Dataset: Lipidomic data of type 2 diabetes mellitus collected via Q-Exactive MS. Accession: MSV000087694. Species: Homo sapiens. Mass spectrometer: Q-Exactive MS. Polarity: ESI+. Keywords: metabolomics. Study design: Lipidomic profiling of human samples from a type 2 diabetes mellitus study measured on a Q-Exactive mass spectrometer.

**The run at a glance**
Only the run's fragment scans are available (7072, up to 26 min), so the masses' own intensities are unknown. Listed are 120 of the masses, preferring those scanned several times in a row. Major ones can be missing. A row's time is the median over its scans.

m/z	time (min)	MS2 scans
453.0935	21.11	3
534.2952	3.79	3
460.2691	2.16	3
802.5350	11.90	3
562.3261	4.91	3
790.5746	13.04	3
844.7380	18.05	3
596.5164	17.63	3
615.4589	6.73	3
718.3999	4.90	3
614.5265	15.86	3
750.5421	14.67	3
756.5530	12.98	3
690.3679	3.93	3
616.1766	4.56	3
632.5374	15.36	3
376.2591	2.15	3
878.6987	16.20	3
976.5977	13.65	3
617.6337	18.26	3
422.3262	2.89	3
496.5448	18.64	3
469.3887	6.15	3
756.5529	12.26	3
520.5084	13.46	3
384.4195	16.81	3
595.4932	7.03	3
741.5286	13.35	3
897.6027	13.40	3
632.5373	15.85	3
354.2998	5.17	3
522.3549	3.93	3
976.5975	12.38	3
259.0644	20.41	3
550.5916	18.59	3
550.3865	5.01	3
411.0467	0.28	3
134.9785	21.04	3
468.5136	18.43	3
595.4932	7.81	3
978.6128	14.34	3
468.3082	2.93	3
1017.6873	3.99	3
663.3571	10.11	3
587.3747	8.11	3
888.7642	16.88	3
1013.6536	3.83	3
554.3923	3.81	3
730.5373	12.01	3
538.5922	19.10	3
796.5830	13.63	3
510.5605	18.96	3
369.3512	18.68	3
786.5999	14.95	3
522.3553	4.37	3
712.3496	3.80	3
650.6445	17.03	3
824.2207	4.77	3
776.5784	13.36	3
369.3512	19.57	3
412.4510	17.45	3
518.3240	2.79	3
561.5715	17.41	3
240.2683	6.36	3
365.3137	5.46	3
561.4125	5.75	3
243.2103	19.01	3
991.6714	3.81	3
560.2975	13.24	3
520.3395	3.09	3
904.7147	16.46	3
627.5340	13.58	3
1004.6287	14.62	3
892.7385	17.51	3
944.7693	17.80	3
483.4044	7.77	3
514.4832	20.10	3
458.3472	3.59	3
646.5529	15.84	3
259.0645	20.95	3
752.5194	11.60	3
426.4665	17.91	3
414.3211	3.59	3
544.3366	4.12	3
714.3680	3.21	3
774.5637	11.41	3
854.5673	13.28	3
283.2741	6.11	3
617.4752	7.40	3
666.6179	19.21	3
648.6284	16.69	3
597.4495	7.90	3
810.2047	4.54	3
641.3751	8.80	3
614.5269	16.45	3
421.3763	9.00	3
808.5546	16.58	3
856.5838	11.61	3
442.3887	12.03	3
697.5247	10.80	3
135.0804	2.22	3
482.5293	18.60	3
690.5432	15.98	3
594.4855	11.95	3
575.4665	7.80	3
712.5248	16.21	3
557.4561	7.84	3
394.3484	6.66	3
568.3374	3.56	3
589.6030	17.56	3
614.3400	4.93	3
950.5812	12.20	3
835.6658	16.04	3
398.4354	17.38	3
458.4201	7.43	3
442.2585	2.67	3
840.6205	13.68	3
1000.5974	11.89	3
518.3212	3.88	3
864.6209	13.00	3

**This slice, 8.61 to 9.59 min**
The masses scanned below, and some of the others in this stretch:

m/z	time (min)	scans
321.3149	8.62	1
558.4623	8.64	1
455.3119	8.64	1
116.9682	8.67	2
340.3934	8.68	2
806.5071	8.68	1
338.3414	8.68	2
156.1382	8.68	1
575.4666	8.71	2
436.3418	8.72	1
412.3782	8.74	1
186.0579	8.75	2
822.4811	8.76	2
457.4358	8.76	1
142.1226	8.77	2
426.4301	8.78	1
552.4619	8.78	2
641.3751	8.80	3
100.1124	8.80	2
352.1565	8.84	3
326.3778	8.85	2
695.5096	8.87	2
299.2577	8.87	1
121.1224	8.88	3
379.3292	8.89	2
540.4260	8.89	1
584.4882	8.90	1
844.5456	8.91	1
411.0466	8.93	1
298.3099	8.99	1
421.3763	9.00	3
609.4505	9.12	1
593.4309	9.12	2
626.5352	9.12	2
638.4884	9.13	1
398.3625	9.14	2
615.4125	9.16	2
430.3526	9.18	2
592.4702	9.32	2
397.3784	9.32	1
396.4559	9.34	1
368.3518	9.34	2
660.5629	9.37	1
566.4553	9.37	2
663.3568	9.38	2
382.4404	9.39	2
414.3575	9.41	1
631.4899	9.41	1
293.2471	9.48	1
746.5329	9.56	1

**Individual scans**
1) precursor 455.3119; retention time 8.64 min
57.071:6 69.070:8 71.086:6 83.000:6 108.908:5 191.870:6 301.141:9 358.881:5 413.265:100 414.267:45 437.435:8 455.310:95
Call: By mass alone: 71.086 C5H11+, 69.070 C5H9+.

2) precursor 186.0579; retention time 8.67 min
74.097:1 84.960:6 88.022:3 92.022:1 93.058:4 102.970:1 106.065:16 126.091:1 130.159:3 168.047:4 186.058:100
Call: Ion formula probably C8H12NO2S+. (p = 0.62).
Peak assignments: 88.022 = C3H6NS+ (loss of C5H6O2); 93.058 = C6H7N+•; 106.065 = C7H8N+ (loss of CH4O2S); 126.091 = C7H12NO+ (loss of COS); 168.047 = C8H10NOS+ (loss of H2O); 186.058 = C8H12NO2S+ precursor

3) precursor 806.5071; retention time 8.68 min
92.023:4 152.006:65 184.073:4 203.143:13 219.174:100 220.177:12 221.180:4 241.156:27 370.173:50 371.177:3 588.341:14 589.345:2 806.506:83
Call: [M+Na]+ of C48H69N3O6; best candidate, uncertain: Irganox 3114, CC(C)(C)c1cc(Cn2c(=O)n(Cc3cc(C(C)(C)C)c(O)c(C(C)(C)C)c3)c(=O)n(Cc3cc(C(C)(C)C)c(O)c(C(C)(C)C)c3)c2=O)cc(C(C)(C)C)c1O. (p = 0.69). Likely class: Benzene and substituted derivatives.
Peak assignments: 152.006 = C3H3N3NaO3+; 203.143 = C14H19O+; 219.174 = C15H23O+; 241.156 = C12H21N2O3+; 370.173 = C29H22+•; 588.341 = C33H47N3NaO5+; 806.506 = C48H69N3NaO6+ precursor
Chance of each structure for C48H69N3O6 [M+Na]+: Irganox 3114, CC(C)(C)c1cc(Cn2c(=O)n(Cc3cc(C(C)(C)C)c(O)c(C(C)(C)C)c3)c(=O)n(Cc3cc(C(C)(C)C)c(O)c(C(C)(C)C)c3)c2=O)cc(C(C)(C)C)c1O, p=0.69; other, p=0.31

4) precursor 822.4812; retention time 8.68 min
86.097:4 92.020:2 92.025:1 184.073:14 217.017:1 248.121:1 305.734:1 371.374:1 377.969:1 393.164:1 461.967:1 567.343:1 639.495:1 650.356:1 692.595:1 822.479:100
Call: Elutes with scan 3, and the two masses fit one molecule, C48H69N3O6, as [M+Na]+ there and [M+K]+ here. Without that clue: By mass alone: 92.025 C4H2N3+, 86.097 C5H12N+.

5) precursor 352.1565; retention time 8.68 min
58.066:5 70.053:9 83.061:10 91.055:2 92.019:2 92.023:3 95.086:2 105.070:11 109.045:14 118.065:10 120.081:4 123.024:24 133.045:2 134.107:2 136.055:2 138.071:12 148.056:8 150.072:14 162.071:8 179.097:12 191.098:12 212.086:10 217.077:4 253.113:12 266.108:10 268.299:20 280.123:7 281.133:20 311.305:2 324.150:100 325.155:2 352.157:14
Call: By mass alone: 118.065 C8H8N+, 105.070 C8H9+, 83.061 C4H7N2+.

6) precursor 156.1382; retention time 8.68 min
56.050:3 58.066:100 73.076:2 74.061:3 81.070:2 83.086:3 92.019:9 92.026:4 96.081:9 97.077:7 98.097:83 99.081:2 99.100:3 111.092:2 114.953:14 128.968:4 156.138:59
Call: [M+H]+ of C9H17NO; best candidate, uncertain: Triacetonamine, CC1(C)CC(=O)CC(C)(C)N1. (p = 0.66).
Peak assignments: 58.066 = C3H8N+ (loss of C6H10O); 96.081 = C6H10N+ (loss of C3H8O); 98.097 = C6H12N+ (loss of C3H6O); 156.138 = C9H18NO+ precursor
Chance of each structure for C9H17NO [M+H]+: Triacetonamine, CC1(C)CC(=O)CC(C)(C)N1, p=0.66; other, p=0.34

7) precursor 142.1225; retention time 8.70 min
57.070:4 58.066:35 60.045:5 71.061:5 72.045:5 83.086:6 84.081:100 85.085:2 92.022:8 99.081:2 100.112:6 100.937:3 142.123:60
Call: Ion C8H16NO+, likely [M+H]+ of C8H15NO; structure open. (p = 0.72).
Peak assignments: 57.070 = C4H9+ (loss of C4H7NO); 58.066 = C3H8N+ (loss of C5H8O); 60.045 = C2H6NO+ (loss of C6H10); 72.045 = C3H6NO+ (loss of C5H10); 83.086 = C6H11+ (loss of C2H5NO); 84.081 = C5H10N+ (loss of C3H6O); 100.112 = C6H14N+ (loss of C2H2O); 142.123 = C8H16NO+ precursor

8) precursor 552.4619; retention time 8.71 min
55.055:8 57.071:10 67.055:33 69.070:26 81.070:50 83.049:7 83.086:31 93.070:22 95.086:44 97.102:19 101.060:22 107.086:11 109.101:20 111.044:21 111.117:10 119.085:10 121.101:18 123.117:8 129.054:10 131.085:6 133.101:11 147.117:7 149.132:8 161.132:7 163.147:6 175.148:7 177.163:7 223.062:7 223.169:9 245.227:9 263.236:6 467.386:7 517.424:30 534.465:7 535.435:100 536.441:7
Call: Ion formula probably C33H62NO5+. (p = 0.53).
Peak assignments: 55.055 = C4H7+; 57.071 = C4H9+; 67.055 = C5H7+; 69.070 = C5H9+; 81.070 = C6H9+; 83.049 = C5H7O+; 83.086 = C6H11+; 93.070 = C7H9+; 95.086 = C7H11+; 97.102 = C7H13+; 101.060 = C5H9O2+; 107.086 = C8H11+; 109.101 = C8H13+; 111.044 = C6H7O2+; 111.117 = C8H15+; 119.085 = C9H11+; 121.101 = C9H13+; 123.117 = C9H15+; 129.054 = C6H9O3+; 131.085 = C10H11+; 133.101 = C10H13+; 147.117 = C11H15+; 149.132 = C11H17+; 161.132 = C12H17+; 175.148 = C13H19+; 223.169 = C14H23O2+; 245.227 = C18H29+

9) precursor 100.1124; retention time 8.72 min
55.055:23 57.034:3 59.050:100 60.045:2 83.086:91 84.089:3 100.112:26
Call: Ion formula C6H14N+; adduct and structure open. (p = 0.97).
Peak assignments: 55.055 = C4H7+ (loss of C2H7N); 83.086 = C6H11+ (loss of NH3); 100.112 = C6H14N+ precursor

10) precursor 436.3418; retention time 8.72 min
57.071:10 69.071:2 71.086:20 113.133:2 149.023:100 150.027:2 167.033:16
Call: Ion C26H46NO4+, likely [M+NH4]+ of C26H42O4; structure open. (p = 0.92). Likely class: Benzene and substituted derivatives.
Peak assignments: 57.071 = C4H9+; 71.086 = C5H11+; 149.023 = C8H5O3+
Chance of each structure for C26H42O4 [M+NH4]+: Dinonyl phthalate, CCCCCCCCCOC(=O)c1ccccc1C(=O)OCCCCCCCCC, p=0.11; Octyl decyl phthalate, CCCCCCCCCCOC(=O)c1ccccc1C(=O)OCCCCCCCC, p=0.05; 1-O-heptyl 2-O-undecyl benzene-1,2-dicarboxylate, CCCCCCCCCCCOC(=O)c1ccccc1C(=O)OCCCCCCC, p=0.04; bis(2-ethylheptyl) benzene-1,2-dicarboxylate, CCCCCC(CC)COC(=O)c1ccccc1C(=O)OCC(CC)CCCCC, p=0.03; other, p=0.77

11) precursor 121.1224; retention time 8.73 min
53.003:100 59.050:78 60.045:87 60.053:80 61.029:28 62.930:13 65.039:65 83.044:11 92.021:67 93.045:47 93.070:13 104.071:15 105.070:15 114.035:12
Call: Not annotated.

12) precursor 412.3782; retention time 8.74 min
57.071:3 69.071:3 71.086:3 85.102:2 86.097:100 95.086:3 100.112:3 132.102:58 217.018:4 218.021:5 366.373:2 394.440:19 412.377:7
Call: Ion formula C25H50NO3+; adduct and structure open. (p = 1.00). Likely class: Carboxylic acids and derivatives.
Peak assignments: 86.097 = C5H12N+; 132.102 = C6H14NO2+; 412.377 = C25H50NO3+ precursor

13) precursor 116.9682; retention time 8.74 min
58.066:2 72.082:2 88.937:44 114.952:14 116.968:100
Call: Reads as inorganic or metal-containing ion. (p = 0.80)

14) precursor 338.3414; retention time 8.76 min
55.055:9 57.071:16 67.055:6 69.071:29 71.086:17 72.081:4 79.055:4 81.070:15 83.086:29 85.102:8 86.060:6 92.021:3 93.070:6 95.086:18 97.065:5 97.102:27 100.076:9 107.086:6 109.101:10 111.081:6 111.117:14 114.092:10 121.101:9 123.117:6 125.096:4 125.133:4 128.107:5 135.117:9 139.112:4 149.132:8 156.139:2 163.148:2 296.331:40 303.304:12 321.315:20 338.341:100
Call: Ion C22H44NO+, likely [M+H]+ of C22H43NO; structure open. (p = 0.75).
Peak assignments: 55.055 = C4H7+; 57.071 = C4H9+; 67.055 = C5H7+; 69.071 = C5H9+; 71.086 = C5H11+; 72.081 = C4H10N+; 79.055 = C6H7+; 81.070 = C6H9+; 83.086 = C6H11+; 85.102 = C6H13+; 86.060 = C4H8NO+; 93.070 = C7H9+; 95.086 = C7H11+; 97.065 = C6H9O+; 97.102 = C7H13+; 100.076 = C5H10NO+; 107.086 = C8H11+; 109.101 = C8H13+; 111.081 = C7H11O+; 111.117 = C8H15+; 114.092 = C6H12NO+; 121.101 = C9H13+; 123.117 = C9H15+; 125.096 = C8H13O+; 125.133 = C9H17+; 128.107 = C7H14NO+; 135.117 = C10H15+; 139.112 = C9H15O+ (loss of C13H29N); 149.132 = C11H17+; 156.139 = C9H18NO+ (loss of C13H26); 163.148 = C12H19+; 338.341 = C22H44NO+ precursor

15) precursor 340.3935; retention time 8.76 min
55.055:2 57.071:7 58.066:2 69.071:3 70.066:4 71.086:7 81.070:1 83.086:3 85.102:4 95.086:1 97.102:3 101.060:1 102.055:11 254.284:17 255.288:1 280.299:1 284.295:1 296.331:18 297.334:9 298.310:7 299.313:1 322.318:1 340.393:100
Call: Ion formula probably C23H50N+.

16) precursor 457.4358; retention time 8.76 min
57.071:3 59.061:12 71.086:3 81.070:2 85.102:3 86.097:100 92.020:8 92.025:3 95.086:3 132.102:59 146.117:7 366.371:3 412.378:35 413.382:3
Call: Ion C27H57N2O3+, likely [M+NH4]+ of C27H53NO3; structure open. (p = 0.97). Likely class: Carboxylic acids and derivatives.
Peak assignments: 59.061 = C2H7N2+; 86.097 = C5H12N+; 132.102 = C6H14NO2+; 146.117 = C7H16NO2+
Chance of each structure for C27H53NO3 [M+NH4]+: 2-(henicosanoylamino)-4-methylpentanoic acid, CCCCCCCCCCCCCCCCCCCCC(=O)NC(CC(C)C)C(=O)O (in silico), p=0.17; 2-(henicosanoylamino)-3-methylpentanoic acid, CCCCCCCCCCCCCCCCCCCCC(=O)NC(C(=O)O)C(C)CC (in silico), p=0.03; other, p=0.80

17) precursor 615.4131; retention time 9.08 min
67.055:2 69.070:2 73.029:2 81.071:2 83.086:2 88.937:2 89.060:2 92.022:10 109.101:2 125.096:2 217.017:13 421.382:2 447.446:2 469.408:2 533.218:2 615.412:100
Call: Ion C37H56N2NaO4+, likely [M+Na]+ of C37H56N2O4; structure open. (p = 0.90). Likely class: Carboxylic acids and derivatives. This ion alone may not settle the call.
Peak assignments: 67.055 = C5H7+; 69.070 = C5H9+; 73.029 = C3H5O2+; 81.071 = C6H9+; 83.086 = C6H11+; 109.101 = C8H13+; 125.096 = C8H13O+; 615.412 = C37H56N2NaO4+ precursor

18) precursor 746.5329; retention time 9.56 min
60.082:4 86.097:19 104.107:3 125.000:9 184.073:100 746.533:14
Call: Lipid PC 32:2;O (C40H76NO9P, [M+H]+); chains and positions are not fixed. (p = 0.97).
Peak assignments: 86.097 = C5H12N+; 125.000 = C2H6O4P+; 184.073 = C5H15NO4P+; 746.533 = C40H77NO9P+ precursor

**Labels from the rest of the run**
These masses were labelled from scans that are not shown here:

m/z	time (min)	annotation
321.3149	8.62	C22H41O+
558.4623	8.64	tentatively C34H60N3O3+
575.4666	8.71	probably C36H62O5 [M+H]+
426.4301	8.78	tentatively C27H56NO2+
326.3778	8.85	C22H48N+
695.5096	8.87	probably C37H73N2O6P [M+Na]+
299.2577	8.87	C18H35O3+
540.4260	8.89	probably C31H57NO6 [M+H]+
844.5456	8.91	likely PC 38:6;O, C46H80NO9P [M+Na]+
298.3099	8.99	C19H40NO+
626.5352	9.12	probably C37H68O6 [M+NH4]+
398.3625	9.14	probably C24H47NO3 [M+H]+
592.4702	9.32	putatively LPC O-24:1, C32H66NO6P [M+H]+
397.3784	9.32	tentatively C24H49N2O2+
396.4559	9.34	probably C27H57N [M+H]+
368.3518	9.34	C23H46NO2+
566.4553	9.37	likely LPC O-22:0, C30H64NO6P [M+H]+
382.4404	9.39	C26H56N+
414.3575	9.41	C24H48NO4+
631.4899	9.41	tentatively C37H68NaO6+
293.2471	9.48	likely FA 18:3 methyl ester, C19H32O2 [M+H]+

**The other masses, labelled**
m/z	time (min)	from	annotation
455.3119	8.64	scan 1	no label
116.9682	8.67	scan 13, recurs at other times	probably an inorganic or metal-containing ion (perhaps background, or a peak's tail)
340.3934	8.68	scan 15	tentatively C23H50N+
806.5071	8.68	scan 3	tentatively Irganox 3114, C48H69N3O6 [M+Na]+, usually a lab contaminant
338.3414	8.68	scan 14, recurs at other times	probably C22H43NO [M+H]+ (perhaps background, or a peak's tail)
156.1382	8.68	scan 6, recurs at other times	tentatively Triacetonamine, C9H17NO [M+H]+, usually a lab contaminant (perhaps background, or a peak's tail)
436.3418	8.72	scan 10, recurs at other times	probably C26H42O4 [M+NH4]+ (perhaps background, or a peak's tail)
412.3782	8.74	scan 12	C25H50NO3+
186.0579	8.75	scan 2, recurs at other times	tentatively C8H12NO2S+ (perhaps background, or a peak's tail)
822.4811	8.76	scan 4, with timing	probably [M+K]+ of the molecule that gives 806.5071 (tentatively Irganox 3114), usually a lab contaminant
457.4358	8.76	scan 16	probably C27H53NO3 [M+NH4]+
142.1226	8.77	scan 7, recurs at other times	probably C8H15NO [M+H]+ (perhaps background, or a peak's tail)
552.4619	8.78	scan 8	tentatively C33H62NO5+
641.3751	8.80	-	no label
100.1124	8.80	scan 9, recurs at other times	C6H14N+ (perhaps background, or a peak's tail)
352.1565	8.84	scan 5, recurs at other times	no label (perhaps background, or a peak's tail)
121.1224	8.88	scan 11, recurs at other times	no label (perhaps background, or a peak's tail)
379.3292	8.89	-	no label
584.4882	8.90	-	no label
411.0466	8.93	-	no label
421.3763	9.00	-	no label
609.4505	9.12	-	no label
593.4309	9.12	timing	probably [M+H]+ of the molecule that gives 615.4125 (C37H56N2O4)
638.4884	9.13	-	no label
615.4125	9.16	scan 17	probably C37H56N2O4 [M+Na]+
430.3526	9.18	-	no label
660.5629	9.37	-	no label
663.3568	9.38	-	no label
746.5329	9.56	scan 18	PC 32:2;O, C40H76NO9P [M+H]+

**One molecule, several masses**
- At 8.68 min, 2 masses probably come from one molecule, tentatively Irganox 3114 (C48H69N3O6), usually a lab contaminant: 806.5071 [M+Na]+ and 822.4811 [M+K]+.
- At 9.16 min, 2 masses probably come from one molecule, C37H56N2O4: 615.4125 [M+Na]+ and 593.4309 [M+H]+.